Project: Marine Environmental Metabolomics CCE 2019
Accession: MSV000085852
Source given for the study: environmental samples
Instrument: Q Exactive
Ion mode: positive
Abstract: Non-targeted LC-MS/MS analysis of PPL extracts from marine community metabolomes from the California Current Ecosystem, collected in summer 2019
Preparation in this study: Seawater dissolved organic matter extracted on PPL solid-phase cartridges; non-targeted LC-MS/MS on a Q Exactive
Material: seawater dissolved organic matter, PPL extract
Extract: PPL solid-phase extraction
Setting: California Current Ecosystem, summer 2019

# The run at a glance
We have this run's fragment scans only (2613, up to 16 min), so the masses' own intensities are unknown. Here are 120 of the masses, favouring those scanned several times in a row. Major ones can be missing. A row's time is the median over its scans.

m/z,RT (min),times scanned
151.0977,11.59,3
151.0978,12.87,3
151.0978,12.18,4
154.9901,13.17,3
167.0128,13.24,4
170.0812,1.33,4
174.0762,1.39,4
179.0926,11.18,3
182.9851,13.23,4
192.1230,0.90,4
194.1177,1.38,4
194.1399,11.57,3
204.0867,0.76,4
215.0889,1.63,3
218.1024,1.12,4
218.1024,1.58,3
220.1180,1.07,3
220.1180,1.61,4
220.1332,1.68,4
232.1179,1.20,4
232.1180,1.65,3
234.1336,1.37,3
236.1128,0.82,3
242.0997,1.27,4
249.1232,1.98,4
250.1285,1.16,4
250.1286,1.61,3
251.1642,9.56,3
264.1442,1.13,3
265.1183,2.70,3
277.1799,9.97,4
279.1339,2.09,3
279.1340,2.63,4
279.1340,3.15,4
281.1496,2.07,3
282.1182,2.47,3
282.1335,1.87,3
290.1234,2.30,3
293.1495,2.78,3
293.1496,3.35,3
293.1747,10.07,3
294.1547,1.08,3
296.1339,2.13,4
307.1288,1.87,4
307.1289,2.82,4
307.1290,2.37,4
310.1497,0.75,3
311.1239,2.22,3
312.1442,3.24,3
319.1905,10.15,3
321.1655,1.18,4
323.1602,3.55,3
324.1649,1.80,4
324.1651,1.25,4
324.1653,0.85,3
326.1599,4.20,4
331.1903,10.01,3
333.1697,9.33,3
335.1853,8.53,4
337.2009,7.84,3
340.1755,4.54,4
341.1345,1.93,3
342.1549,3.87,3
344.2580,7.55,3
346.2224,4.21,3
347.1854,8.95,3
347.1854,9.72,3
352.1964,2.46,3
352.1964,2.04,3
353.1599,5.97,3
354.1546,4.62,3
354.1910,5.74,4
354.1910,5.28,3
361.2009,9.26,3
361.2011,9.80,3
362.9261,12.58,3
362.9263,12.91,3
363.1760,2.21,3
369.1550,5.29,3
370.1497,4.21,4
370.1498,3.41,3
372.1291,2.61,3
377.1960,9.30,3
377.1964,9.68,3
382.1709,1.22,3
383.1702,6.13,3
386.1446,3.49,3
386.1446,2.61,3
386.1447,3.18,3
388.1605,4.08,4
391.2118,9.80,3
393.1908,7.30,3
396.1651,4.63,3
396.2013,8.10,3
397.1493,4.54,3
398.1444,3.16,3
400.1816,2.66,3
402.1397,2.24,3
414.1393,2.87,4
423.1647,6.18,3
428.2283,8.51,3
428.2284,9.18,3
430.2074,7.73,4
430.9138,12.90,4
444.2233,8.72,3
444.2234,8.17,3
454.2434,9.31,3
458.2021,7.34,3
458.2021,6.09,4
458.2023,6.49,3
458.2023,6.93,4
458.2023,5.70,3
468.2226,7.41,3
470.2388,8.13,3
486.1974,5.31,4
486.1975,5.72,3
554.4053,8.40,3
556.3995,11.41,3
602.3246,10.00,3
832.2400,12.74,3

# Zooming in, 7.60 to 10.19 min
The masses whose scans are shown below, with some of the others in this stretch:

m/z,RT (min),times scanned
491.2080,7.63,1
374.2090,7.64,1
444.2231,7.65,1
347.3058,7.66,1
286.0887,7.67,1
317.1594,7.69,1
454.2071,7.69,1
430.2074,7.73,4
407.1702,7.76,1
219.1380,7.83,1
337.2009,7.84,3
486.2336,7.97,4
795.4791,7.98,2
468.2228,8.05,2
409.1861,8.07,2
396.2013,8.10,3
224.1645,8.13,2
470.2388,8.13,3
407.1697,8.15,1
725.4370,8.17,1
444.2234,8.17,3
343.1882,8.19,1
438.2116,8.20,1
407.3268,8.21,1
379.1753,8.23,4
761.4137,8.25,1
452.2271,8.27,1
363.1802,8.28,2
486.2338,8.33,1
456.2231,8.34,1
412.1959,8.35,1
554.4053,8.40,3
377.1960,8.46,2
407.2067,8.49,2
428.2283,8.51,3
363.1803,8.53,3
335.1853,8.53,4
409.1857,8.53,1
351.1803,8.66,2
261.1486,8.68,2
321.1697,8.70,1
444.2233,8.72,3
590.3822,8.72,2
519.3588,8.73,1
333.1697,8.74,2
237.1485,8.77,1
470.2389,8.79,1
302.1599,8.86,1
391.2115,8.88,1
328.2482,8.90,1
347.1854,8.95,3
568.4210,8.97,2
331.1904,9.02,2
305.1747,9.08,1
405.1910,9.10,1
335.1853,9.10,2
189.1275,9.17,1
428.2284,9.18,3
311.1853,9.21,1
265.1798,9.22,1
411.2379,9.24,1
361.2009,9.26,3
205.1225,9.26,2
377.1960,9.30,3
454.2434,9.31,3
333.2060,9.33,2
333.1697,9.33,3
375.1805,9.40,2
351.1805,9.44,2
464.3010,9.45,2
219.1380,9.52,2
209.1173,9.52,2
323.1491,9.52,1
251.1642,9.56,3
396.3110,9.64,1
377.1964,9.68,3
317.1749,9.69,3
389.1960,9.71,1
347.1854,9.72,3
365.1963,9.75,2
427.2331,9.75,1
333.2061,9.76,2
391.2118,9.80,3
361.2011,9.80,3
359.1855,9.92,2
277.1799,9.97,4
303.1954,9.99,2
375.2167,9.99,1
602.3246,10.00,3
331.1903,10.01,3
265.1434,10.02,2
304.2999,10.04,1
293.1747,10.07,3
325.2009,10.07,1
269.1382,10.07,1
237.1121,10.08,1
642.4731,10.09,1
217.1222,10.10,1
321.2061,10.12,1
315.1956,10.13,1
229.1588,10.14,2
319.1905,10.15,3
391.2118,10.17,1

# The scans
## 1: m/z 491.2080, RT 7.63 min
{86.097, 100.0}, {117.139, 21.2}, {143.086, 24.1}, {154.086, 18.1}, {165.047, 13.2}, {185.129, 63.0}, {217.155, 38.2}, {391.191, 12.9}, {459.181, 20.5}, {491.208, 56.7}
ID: Best ion formula, uncertain: C23H37Cl2N2O5+.
Peak assignments:
m/z 86.097 C5H12N+
m/z 117.139 C6H17N2+
m/z 143.086 C11H11+
m/z 154.086 C8H12NO2+
m/z 165.047 C10H10Cl+
m/z 185.129 C9H17N2O2+
m/z 217.155 C10H21N2O3+
m/z 391.191 C19H33Cl2N2O2+
m/z 459.181 C22H33Cl2N2O4+ loss of CH4O
m/z 491.208 C23H37Cl2N2O5+ precursor

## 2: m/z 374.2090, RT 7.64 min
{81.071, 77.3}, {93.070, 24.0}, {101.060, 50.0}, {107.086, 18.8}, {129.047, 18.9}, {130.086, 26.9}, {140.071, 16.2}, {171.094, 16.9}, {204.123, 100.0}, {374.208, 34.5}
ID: Fragments with one fitting formula: 140.071 C7H10NO2+, 130.086 C6H12NO2+, 107.086 C8H11+, 101.060 C5H9O2+, 93.070 C7H9+, 81.071 C6H9+. Tentative formulas, best first: C18H33NO5P+, score 0.09. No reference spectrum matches.

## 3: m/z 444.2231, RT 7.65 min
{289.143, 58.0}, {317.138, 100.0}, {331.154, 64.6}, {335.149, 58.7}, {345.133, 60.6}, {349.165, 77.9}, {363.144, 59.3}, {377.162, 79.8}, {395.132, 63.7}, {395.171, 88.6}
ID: C21H34NO9+; most likely C21H30O9 as [M+NH4]+. No structure assigned.

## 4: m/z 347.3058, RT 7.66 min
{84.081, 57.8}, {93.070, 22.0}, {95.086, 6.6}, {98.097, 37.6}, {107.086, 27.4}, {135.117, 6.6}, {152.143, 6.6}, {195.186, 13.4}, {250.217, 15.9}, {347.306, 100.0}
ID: Tentative formulas, best first: C22H39N2O+, score 0.73. Top candidate: [M+H]+ of C22H38N2O. If C22H39N2O+: assigned product ions: 250.217 C16H28NO+, 195.186 C12H23N2+, 152.143 C10H18N+, 135.117 C10H15+, 107.086 C8H11+, 98.097 C6H12N+, 95.086 C7H11+, 93.070 C7H9+, 84.081 C5H10N+. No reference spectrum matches.

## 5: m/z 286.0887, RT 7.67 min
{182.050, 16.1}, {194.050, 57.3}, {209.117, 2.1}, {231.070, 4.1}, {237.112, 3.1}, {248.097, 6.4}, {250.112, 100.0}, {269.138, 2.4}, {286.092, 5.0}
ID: C11H17ClN5S+; most likely C11H16ClN5S as [M+H]+. No structure assigned.
Peak assignments:
m/z 182.050 C6H8N5S+
m/z 194.050 C7H8N5S+ loss of C4H9Cl
m/z 250.112 C11H16N5S+ loss of HCl
m/z 286.092 C11H17ClN5S+ precursor

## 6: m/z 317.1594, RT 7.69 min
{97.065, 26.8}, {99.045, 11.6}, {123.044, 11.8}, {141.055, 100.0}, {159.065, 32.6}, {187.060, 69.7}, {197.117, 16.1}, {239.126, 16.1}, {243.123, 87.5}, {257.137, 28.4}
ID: C15H25O7+; most likely C15H24O7 as [M+H]+. No structure assigned.
Peak assignments:
m/z 97.065 C6H9O+
m/z 99.045 C5H7O2+
m/z 123.044 C7H7O2+
m/z 141.055 C7H9O3+
m/z 159.065 C7H11O4+
m/z 187.060 C8H11O5+
m/z 197.117 C11H17O3+
m/z 243.123 C12H19O5+ loss of C3H6O2

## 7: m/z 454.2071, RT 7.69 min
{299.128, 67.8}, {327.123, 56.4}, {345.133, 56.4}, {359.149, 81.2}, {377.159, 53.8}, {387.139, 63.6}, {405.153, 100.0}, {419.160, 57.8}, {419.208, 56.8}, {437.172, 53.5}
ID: C22H32NO9+; most likely C22H28O9 as [M+NH4]+. No structure assigned.
Peak assignments:
m/z 327.123 C19H19O5+
m/z 345.133 C19H21O6+
m/z 359.149 C20H23O6+
m/z 377.159 C20H25O7+ loss of C2H7NO2

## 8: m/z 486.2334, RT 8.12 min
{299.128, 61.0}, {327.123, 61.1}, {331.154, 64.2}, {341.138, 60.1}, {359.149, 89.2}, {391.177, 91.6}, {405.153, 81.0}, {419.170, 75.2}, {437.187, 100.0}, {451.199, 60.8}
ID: C23H36NO10+; most likely C23H32O10 as [M+NH4]+. No structure assigned.

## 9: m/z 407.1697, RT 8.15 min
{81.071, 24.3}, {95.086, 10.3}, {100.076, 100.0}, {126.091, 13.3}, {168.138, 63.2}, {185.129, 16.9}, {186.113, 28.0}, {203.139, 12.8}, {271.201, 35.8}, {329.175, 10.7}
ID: Best ion formula, uncertain: C21H27O8+. A better scan would help confirm this. Much of the strong signal is not assigned to this ion.

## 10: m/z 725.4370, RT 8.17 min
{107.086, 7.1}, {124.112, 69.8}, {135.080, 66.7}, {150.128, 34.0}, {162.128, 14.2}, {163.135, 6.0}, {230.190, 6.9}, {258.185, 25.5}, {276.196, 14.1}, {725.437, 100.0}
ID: Tentative formulas, best first: C41H61N2O9+, score 0.57. Top candidate: [M+H]+ of C41H60N2O9. If C41H61N2O9+: peaks explained: 276.196 C17H26NO2+, 258.185 C17H24NO+, 230.190 C16H24N+, 162.128 C11H16N+, 150.128 C10H16N+, 135.080 C9H11O+, 124.112 C8H14N+, 107.086 C8H11+. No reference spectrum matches.

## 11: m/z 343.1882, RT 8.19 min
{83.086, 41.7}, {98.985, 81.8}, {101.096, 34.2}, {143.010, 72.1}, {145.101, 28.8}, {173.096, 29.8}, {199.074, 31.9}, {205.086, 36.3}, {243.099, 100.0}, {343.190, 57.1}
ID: C14H32O7P+; most likely C14H31O7P as [M+H]+. No structure assigned.
Chance of each structure for C14H31O7P [M+H]+:
bis(2-butoxyethyl) 2-hydroxyethyl phosphate, CCCCOCCOP(=O)(OCCO)OCCOCCCC 0.18
something else 0.82
Peak assignments:
m/z 83.086 C6H11+
m/z 98.985 H4O4P+
m/z 101.096 C6H13O+
m/z 143.010 C2H8O5P+
m/z 173.096 C12H13O+
m/z 199.074 C6H16O5P+
m/z 243.099 C8H20O6P+
m/z 343.190 C14H32O7P+ precursor

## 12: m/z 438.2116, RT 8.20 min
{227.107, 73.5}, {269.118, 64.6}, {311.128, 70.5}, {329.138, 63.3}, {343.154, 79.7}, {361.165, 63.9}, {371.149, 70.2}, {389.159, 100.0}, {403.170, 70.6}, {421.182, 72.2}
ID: C22H32NO8+; most likely C22H28O8 as [M+NH4]+. No structure assigned.
Peak assignments:
m/z 227.107 C15H15O2+
m/z 311.128 C19H19O4+
m/z 329.138 C19H21O5+
m/z 343.154 C20H23O5+
m/z 361.165 C20H25O6+ loss of C2H7NO2
m/z 371.149 C21H23O6+

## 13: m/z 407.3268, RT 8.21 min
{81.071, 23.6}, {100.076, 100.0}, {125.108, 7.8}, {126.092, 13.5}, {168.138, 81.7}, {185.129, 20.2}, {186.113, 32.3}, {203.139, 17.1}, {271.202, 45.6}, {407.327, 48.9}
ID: C24H43N2O3+; most likely C24H42N2O3 as [M+H]+. No structure assigned.
Peak assignments:
m/z 81.071 C6H9+
m/z 100.076 C5H10NO+
m/z 125.108 C7H13N2+
m/z 126.092 C7H12NO+
m/z 168.138 C10H18NO+
m/z 185.129 C9H17N2O2+
m/z 186.113 C9H16NO3+
m/z 203.139 C9H19N2O3+
m/z 271.202 C14H27N2O3+
m/z 407.327 C24H43N2O3+ precursor

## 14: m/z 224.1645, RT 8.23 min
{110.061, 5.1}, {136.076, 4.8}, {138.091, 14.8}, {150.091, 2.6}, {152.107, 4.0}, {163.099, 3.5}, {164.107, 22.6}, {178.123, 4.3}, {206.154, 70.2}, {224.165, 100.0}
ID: C13H22NO2+; most likely C13H21NO2 as [M+H]+. No structure assigned.
Peak assignments:
m/z 110.061 C6H8NO+
m/z 136.076 C8H10NO+ loss of C5H12O
m/z 138.091 C8H12NO+ loss of C5H10O
m/z 152.107 C9H14NO+ loss of C4H8O
m/z 164.107 C10H14NO+ loss of C3H8O
m/z 178.123 C11H16NO+ loss of C2H6O
m/z 206.154 C13H20NO+ loss of H2O
m/z 224.165 C13H22NO2+ precursor

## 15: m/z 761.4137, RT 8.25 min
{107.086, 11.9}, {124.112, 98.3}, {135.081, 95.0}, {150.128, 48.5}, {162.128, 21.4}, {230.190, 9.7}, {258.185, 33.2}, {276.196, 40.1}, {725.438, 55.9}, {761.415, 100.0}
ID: Precursor loses HCl to 725.438. Fragments with one fitting formula: 162.128 C11H16N+, 150.128 C10H16N+, 135.081 C9H11O+, 124.112 C8H14N+, 107.086 C8H11+. Formula: undetermined. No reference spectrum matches.

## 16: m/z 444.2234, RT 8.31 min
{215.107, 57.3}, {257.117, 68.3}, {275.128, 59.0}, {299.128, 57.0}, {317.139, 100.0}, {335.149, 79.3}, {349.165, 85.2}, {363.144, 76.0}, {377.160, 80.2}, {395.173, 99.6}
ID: C21H34NO9+; most likely C21H30O9 as [M+NH4]+. No structure assigned.
Peak assignments:
m/z 215.107 C14H15O2+
m/z 299.128 C18H19O4+
m/z 317.139 C18H21O5+
m/z 335.149 C18H23O6+
m/z 349.165 C19H25O6+
m/z 363.144 C19H23O7+
m/z 377.160 C20H25O7+

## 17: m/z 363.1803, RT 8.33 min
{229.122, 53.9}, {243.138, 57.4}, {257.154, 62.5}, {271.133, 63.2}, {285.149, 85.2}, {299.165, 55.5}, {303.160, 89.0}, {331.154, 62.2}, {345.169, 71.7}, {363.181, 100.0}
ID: Ion formula C20H27O6+; adduct and structure open.
Peak assignments:
m/z 229.122 C15H17O2+
m/z 243.138 C16H19O2+
m/z 257.154 C17H21O2+
m/z 271.133 C17H19O3+ loss of C3H8O3
m/z 285.149 C18H21O3+ loss of C2H6O3
m/z 299.165 C19H23O3+ loss of CH2O2 + H2O
m/z 303.160 C18H23O4+ loss of C2H4O2
m/z 331.154 C19H23O5+ loss of CH4O
m/z 345.169 C20H25O5+ loss of H2O
m/z 363.181 C20H27O6+ precursor

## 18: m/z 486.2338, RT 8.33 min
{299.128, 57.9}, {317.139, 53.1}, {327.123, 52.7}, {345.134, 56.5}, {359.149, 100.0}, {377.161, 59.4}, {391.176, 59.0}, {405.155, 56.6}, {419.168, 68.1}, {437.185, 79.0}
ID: C23H36NO10+; most likely C23H32O10 as [M+NH4]+. No structure assigned.
Peak assignments:
m/z 359.149 C20H23O6+
m/z 377.161 C20H25O7+
m/z 391.176 C21H27O7+
m/z 405.155 C21H25O8+

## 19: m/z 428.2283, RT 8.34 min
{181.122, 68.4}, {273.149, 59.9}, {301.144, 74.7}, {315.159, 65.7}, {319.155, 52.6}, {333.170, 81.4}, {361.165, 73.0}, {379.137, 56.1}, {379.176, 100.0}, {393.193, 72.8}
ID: C21H34NO8+; most likely C21H30O8 as [M+NH4]+. No structure assigned.
Peak assignments:
m/z 181.122 C11H17O2+
m/z 301.144 C18H21O4+
m/z 315.159 C19H23O4+
m/z 319.155 C18H23O5+
m/z 333.170 C19H25O5+
m/z 361.165 C20H25O6+
m/z 379.176 C20H27O7+

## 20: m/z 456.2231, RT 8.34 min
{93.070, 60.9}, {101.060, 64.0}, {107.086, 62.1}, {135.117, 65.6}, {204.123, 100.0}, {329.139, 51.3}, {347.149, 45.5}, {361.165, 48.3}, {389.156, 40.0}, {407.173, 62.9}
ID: Ion formula C22H34NO9+; adduct and structure open.
Peak assignments:
m/z 93.070 C7H9+
m/z 101.060 C5H9O2+
m/z 107.086 C8H11+
m/z 135.117 C10H15+
m/z 204.123 C9H18NO4+
m/z 329.139 C19H21O5+
m/z 347.149 C19H23O6+
m/z 361.165 C20H25O6+

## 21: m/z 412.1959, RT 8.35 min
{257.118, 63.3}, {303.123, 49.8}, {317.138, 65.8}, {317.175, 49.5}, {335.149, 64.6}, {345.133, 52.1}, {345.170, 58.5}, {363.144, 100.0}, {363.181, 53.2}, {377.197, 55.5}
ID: Ion formula C20H30NO8+; adduct and structure open.
Peak assignments:
m/z 303.123 C17H19O5+
m/z 317.138 C18H21O5+
m/z 317.175 C19H25O4+ loss of CH5NO4
m/z 335.149 C18H23O6+ loss of C2H7NO2
m/z 345.133 C19H21O6+
m/z 363.144 C19H23O7+

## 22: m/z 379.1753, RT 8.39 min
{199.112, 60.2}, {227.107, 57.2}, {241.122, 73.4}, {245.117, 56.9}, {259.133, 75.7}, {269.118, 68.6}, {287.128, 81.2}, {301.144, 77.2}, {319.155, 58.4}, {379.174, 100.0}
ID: Ion formula C20H27O7+; adduct and structure open.
Peak assignments:
m/z 199.112 C14H15O+
m/z 227.107 C15H15O2+
m/z 241.122 C16H17O2+
m/z 259.133 C16H19O3+
m/z 269.118 C17H17O3+
m/z 287.128 C17H19O4+ loss of C3H8O3
m/z 301.144 C18H21O4+ loss of C2H6O3
m/z 319.155 C18H23O5+ loss of C2H4O2
m/z 379.174 C20H27O7+ precursor

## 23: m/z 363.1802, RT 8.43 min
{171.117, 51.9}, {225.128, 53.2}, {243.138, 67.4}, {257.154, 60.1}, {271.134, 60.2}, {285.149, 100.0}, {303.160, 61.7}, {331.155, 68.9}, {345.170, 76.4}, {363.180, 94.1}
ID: Ion formula C20H27O6+; adduct and structure open.
Peak assignments:
m/z 171.117 C13H15+
m/z 225.128 C16H17O+
m/z 243.138 C16H19O2+
m/z 257.154 C17H21O2+
m/z 271.134 C17H19O3+ loss of C3H8O3
m/z 285.149 C18H21O3+ loss of C2H6O3
m/z 303.160 C18H23O4+ loss of C2H4O2
m/z 331.155 C19H23O5+ loss of CH4O
m/z 345.170 C20H25O5+ loss of H2O
m/z 363.180 C20H27O6+ precursor

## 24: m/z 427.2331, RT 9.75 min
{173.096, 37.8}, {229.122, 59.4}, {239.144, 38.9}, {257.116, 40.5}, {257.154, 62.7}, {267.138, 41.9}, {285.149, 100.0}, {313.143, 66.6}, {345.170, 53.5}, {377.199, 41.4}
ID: Best ion formula, uncertain: C22H35O8+.
Peak assignments:
m/z 173.096 C12H13O+
m/z 229.122 C15H17O2+
m/z 313.143 C19H21O4+
m/z 345.170 C20H25O5+

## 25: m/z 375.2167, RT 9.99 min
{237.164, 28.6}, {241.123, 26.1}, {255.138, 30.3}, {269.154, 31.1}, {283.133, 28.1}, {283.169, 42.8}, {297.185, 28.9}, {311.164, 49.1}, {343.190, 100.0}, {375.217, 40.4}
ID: Ion formula C22H31O5+; adduct and structure open.
Peak assignments:
m/z 237.164 C18H21+
m/z 241.123 C16H17O2+
m/z 255.138 C17H19O2+
m/z 269.154 C18H21O2+
m/z 283.169 C19H23O2+ loss of C3H8O3
m/z 297.185 C20H25O2+ loss of C2H6O3
m/z 343.190 C21H27O4+ loss of CH4O
m/z 375.217 C22H31O5+ precursor

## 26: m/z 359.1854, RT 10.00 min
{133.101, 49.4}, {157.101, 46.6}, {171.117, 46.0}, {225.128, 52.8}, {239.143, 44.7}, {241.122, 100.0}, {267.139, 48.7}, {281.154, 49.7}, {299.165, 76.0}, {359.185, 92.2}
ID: Ion formula C21H27O5+; adduct and structure open.
Peak assignments:
m/z 133.101 C10H13+
m/z 157.101 C12H13+
m/z 171.117 C13H15+
m/z 225.128 C16H17O+
m/z 239.143 C17H19O+
m/z 241.122 C16H17O2+
m/z 267.139 C18H19O2+ loss of C3H8O3
m/z 281.154 C19H21O2+ loss of C2H6O3
m/z 299.165 C19H23O3+ loss of C2H4O2
m/z 359.185 C21H27O5+ precursor

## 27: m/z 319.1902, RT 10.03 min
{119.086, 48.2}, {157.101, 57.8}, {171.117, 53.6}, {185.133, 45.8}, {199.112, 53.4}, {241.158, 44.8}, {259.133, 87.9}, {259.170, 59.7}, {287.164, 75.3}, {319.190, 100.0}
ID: Ion formula C19H27O4+; adduct and structure open.
Peak assignments:
m/z 119.086 C9H11+
m/z 157.101 C12H13+
m/z 171.117 C13H15+
m/z 185.133 C14H17+
m/z 199.112 C14H15O+
m/z 241.158 C17H21O+ loss of C2H6O3
m/z 259.133 C16H19O3+ loss of C3H8O
m/z 259.170 C17H23O2+ loss of C2H4O2
m/z 287.164 C18H23O3+ loss of CH4O
m/z 319.190 C19H27O4+ precursor

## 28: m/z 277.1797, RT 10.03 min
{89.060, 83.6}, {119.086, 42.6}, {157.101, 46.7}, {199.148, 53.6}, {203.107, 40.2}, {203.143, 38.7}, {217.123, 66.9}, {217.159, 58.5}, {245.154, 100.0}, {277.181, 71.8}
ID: Ion formula C17H25O3+; adduct and structure open.
Peak assignments:
m/z 119.086 C9H11+
m/z 157.101 C12H13+
m/z 199.148 C15H19+ loss of C2H6O3
m/z 203.107 C13H15O2+ loss of C4H10O
m/z 203.143 C14H19O+ loss of C3H6O2
m/z 217.123 C14H17O2+ loss of C3H8O
m/z 217.159 C15H21O+ loss of C2H4O2
m/z 245.154 C16H21O2+ loss of CH4O
m/z 277.181 C17H25O3+ precursor

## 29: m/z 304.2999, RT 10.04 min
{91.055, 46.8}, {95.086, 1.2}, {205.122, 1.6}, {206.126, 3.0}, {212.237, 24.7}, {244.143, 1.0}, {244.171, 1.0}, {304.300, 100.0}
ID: Benzododecinium, CCCCCCCCCCCC[N+](C)(C)Cc1ccccc1 or a close isomer (C21H38N, [M]+). Likely class: Benzene and substituted derivatives.
Peak assignments:
m/z 91.055 C7H7+
m/z 212.237 C14H30N+ loss of C7H8
m/z 304.300 C21H38N+ precursor

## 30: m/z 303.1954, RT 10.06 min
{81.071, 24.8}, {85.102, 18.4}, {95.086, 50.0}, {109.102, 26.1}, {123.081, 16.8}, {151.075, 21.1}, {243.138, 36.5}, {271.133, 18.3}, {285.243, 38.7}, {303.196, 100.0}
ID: Ion formula C19H27O3+; adduct and structure open.
Peak assignments:
m/z 81.071 C6H9+
m/z 85.102 C6H13+
m/z 95.086 C7H11+
m/z 109.102 C8H13+
m/z 123.081 C8H11O+
m/z 151.075 C9H11O2+
m/z 243.138 C16H19O2+ loss of C3H8O
m/z 303.196 C19H27O3+ precursor

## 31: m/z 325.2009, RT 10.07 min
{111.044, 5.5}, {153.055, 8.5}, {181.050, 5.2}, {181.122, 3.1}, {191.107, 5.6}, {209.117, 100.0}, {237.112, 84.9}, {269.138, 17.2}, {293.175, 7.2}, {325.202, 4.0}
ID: Best ion formula, uncertain: C18H29O5+.
Peak assignments:
m/z 111.044 C6H7O2+
m/z 153.055 C8H9O3+
m/z 181.050 C9H9O4+
m/z 191.107 C12H15O2+
m/z 209.117 C12H17O3+
m/z 237.112 C13H17O4+ loss of C5H12O
m/z 269.138 C14H21O5+ loss of C4H8
m/z 293.175 C17H25O4+ loss of CH4O
m/z 325.202 C18H29O5+ precursor

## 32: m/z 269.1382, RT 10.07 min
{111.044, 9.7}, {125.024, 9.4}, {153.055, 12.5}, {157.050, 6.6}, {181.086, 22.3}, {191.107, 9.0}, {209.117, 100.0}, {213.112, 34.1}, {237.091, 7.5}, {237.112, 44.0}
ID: C14H21O5+; most likely C14H20O5 as [M+H]+. No structure assigned.
Peak assignments:
m/z 111.044 C6H7O2+
m/z 125.024 C6H5O3+
m/z 153.055 C8H9O3+
m/z 157.050 C7H9O4+
m/z 181.086 C10H13O3+ loss of C4H8O2
m/z 191.107 C12H15O2+ loss of C2H6O3
m/z 209.117 C12H17O3+ loss of C2H4O2
m/z 213.112 C11H17O4+ loss of C3H4O
m/z 237.112 C13H17O4+ loss of CH4O

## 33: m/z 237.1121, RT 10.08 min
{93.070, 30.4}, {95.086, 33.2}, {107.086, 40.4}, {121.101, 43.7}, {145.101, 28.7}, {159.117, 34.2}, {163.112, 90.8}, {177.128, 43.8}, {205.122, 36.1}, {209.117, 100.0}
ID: Ion formula C13H17O4+; adduct and structure open.
Peak assignments:
m/z 93.070 C7H9+
m/z 95.086 C7H11+
m/z 107.086 C8H11+
m/z 121.101 C9H13+
m/z 159.117 C12H15+ loss of CH2O4
m/z 163.112 C11H15O+ loss of C2H2O3
m/z 209.117 C12H17O3+ loss of CO

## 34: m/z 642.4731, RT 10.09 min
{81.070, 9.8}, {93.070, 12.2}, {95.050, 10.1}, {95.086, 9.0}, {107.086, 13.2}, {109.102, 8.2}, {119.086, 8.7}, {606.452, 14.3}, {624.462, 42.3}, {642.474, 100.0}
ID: Ion formula C39H64NO6+; adduct and structure open.
Peak assignments:
m/z 81.070 C6H9+
m/z 93.070 C7H9+
m/z 95.050 C6H7O+
m/z 95.086 C7H11+
m/z 107.086 C8H11+
m/z 109.102 C8H13+
m/z 119.086 C9H11+
m/z 606.452 C39H60NO4+ loss of 2 H2O
m/z 624.462 C39H62NO5+ loss of H2O
m/z 642.474 C39H64NO6+ precursor

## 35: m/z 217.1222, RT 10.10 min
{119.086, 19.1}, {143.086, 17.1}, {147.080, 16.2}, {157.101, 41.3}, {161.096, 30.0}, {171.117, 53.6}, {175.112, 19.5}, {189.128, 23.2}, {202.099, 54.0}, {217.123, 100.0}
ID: Ion formula C14H17O2+; adduct and structure open.
Peak assignments:
m/z 119.086 C9H11+ loss of C5H6O2
m/z 143.086 C11H11+ loss of C3H6O2
m/z 147.080 C10H11O+ loss of C4H6O
m/z 157.101 C12H13+ loss of C2H4O2
m/z 161.096 C11H13O+ loss of C3H4O
m/z 171.117 C13H15+ loss of CH2O2
m/z 175.112 C12H15O+ loss of C2H2O
m/z 189.128 C13H17O+ loss of CO
m/z 202.099 C13H14O2+•
m/z 217.123 C14H17O2+ precursor

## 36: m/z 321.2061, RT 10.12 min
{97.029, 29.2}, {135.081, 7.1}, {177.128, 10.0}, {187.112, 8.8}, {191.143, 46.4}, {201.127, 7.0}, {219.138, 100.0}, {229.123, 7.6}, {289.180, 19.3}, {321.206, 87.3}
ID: Ion formula C19H29O4+; adduct and structure open.
Peak assignments:
m/z 97.029 C5H5O2+
m/z 135.081 C9H11O+
m/z 177.128 C12H17O+
m/z 187.112 C13H15O+
m/z 191.143 C13H19O+
m/z 201.127 C14H17O+
m/z 219.138 C14H19O2+
m/z 289.180 C18H25O3+ loss of CH4O
m/z 321.206 C19H29O4+ precursor

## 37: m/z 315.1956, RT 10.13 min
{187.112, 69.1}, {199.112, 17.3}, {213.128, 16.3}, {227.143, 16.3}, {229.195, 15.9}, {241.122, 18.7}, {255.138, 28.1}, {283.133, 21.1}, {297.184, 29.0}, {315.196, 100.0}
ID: Ion formula C20H27O3+; adduct and structure open.
Peak assignments:
m/z 187.112 C13H15O+
m/z 199.112 C14H15O+
m/z 213.128 C15H17O+
m/z 227.143 C16H19O+ loss of C4H8O2
m/z 229.195 C17H25+ loss of C3H2O3
m/z 241.122 C16H17O2+ loss of C4H10O
m/z 255.138 C17H19O2+ loss of C3H8O
m/z 315.196 C20H27O3+ precursor

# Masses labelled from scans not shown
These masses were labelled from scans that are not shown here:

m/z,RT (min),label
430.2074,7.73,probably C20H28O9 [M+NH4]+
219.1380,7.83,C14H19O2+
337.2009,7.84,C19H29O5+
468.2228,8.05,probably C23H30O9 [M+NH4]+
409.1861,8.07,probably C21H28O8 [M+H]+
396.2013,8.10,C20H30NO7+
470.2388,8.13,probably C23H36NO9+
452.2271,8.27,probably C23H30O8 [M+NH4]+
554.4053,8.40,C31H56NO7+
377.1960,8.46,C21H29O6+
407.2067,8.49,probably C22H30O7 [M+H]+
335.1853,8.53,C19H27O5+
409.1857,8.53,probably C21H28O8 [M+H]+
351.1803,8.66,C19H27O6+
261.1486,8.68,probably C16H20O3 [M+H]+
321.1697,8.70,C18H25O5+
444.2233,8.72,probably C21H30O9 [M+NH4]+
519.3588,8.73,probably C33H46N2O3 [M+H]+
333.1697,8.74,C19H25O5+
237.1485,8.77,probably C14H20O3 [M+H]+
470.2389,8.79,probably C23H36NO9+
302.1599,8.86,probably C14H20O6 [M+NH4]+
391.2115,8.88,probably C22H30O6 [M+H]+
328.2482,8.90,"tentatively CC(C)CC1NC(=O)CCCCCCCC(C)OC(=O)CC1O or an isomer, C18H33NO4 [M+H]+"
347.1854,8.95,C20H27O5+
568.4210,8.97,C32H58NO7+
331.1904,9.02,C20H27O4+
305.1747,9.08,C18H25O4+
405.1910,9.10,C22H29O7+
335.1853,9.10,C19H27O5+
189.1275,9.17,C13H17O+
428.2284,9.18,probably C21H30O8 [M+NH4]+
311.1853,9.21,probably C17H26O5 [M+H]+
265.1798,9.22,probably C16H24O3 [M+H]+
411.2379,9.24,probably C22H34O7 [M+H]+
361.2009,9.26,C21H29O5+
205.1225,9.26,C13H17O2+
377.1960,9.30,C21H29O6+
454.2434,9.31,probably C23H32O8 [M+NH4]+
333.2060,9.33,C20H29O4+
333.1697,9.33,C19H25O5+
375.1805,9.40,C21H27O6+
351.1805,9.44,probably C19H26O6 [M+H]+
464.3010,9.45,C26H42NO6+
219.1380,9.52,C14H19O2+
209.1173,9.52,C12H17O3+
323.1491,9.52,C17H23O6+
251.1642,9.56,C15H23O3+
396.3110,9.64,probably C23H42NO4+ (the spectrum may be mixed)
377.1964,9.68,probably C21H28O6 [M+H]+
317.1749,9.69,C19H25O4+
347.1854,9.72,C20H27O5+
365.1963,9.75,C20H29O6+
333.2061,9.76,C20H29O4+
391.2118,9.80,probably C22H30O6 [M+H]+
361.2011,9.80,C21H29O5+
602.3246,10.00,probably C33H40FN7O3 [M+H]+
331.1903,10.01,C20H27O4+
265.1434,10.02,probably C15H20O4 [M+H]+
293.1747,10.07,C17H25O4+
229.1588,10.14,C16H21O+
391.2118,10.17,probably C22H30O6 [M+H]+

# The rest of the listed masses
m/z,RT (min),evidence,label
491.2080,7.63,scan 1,tentatively C23H37Cl2N2O5+
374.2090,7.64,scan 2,unknown
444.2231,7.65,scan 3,probably C21H30O9 [M+NH4]+
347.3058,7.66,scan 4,unknown
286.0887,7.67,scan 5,probably C11H16ClN5S [M+H]+
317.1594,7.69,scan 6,probably C15H24O7 [M+H]+
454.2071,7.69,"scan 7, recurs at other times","probably C22H28O9 [M+NH4]+ (perhaps background, or a peak's tail)"
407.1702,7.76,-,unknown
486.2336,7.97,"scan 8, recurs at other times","probably C23H32O10 [M+NH4]+ (perhaps background, or a peak's tail)"
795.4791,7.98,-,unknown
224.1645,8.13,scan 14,probably C13H21NO2 [M+H]+
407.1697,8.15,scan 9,tentatively C21H27O8+ (the spectrum may be mixed)
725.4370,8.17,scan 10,unknown
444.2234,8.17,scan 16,probably C21H30O9 [M+NH4]+
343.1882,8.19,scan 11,probably C14H31O7P [M+H]+
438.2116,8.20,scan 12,probably C22H28O8 [M+NH4]+
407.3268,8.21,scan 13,probably C24H42N2O3 [M+H]+
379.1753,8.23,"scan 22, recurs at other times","C20H27O7+ (perhaps background, or a peak's tail)"
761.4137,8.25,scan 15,unknown
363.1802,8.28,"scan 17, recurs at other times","C20H27O6+ (perhaps background, or a peak's tail)"
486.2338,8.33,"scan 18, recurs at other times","probably C23H32O10 [M+NH4]+ (perhaps background, or a peak's tail)"
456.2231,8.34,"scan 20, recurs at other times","C22H34NO9+ (perhaps background, or a peak's tail)"
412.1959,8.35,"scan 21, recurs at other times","C20H30NO8+ (perhaps background, or a peak's tail)"
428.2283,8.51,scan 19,probably C21H30O8 [M+NH4]+
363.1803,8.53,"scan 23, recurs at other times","C20H27O6+ (perhaps background, or a peak's tail)"
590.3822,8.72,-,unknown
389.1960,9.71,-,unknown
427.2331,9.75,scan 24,tentatively C22H35O8+
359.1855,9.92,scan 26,C21H27O5+
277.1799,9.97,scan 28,C17H25O3+
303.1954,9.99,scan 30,C19H27O3+
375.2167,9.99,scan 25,C22H31O5+
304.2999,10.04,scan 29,"Benzododecinium or an isomer, C21H38N [M]+, usually a lab contaminant"
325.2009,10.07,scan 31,tentatively C18H29O5+
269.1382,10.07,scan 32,probably C14H20O5 [M+H]+
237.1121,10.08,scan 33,C13H17O4+
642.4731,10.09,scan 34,C39H64NO6+
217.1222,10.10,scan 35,C14H17O2+
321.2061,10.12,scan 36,C19H29O4+
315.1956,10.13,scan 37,C20H27O3+
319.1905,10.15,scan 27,C19H27O4+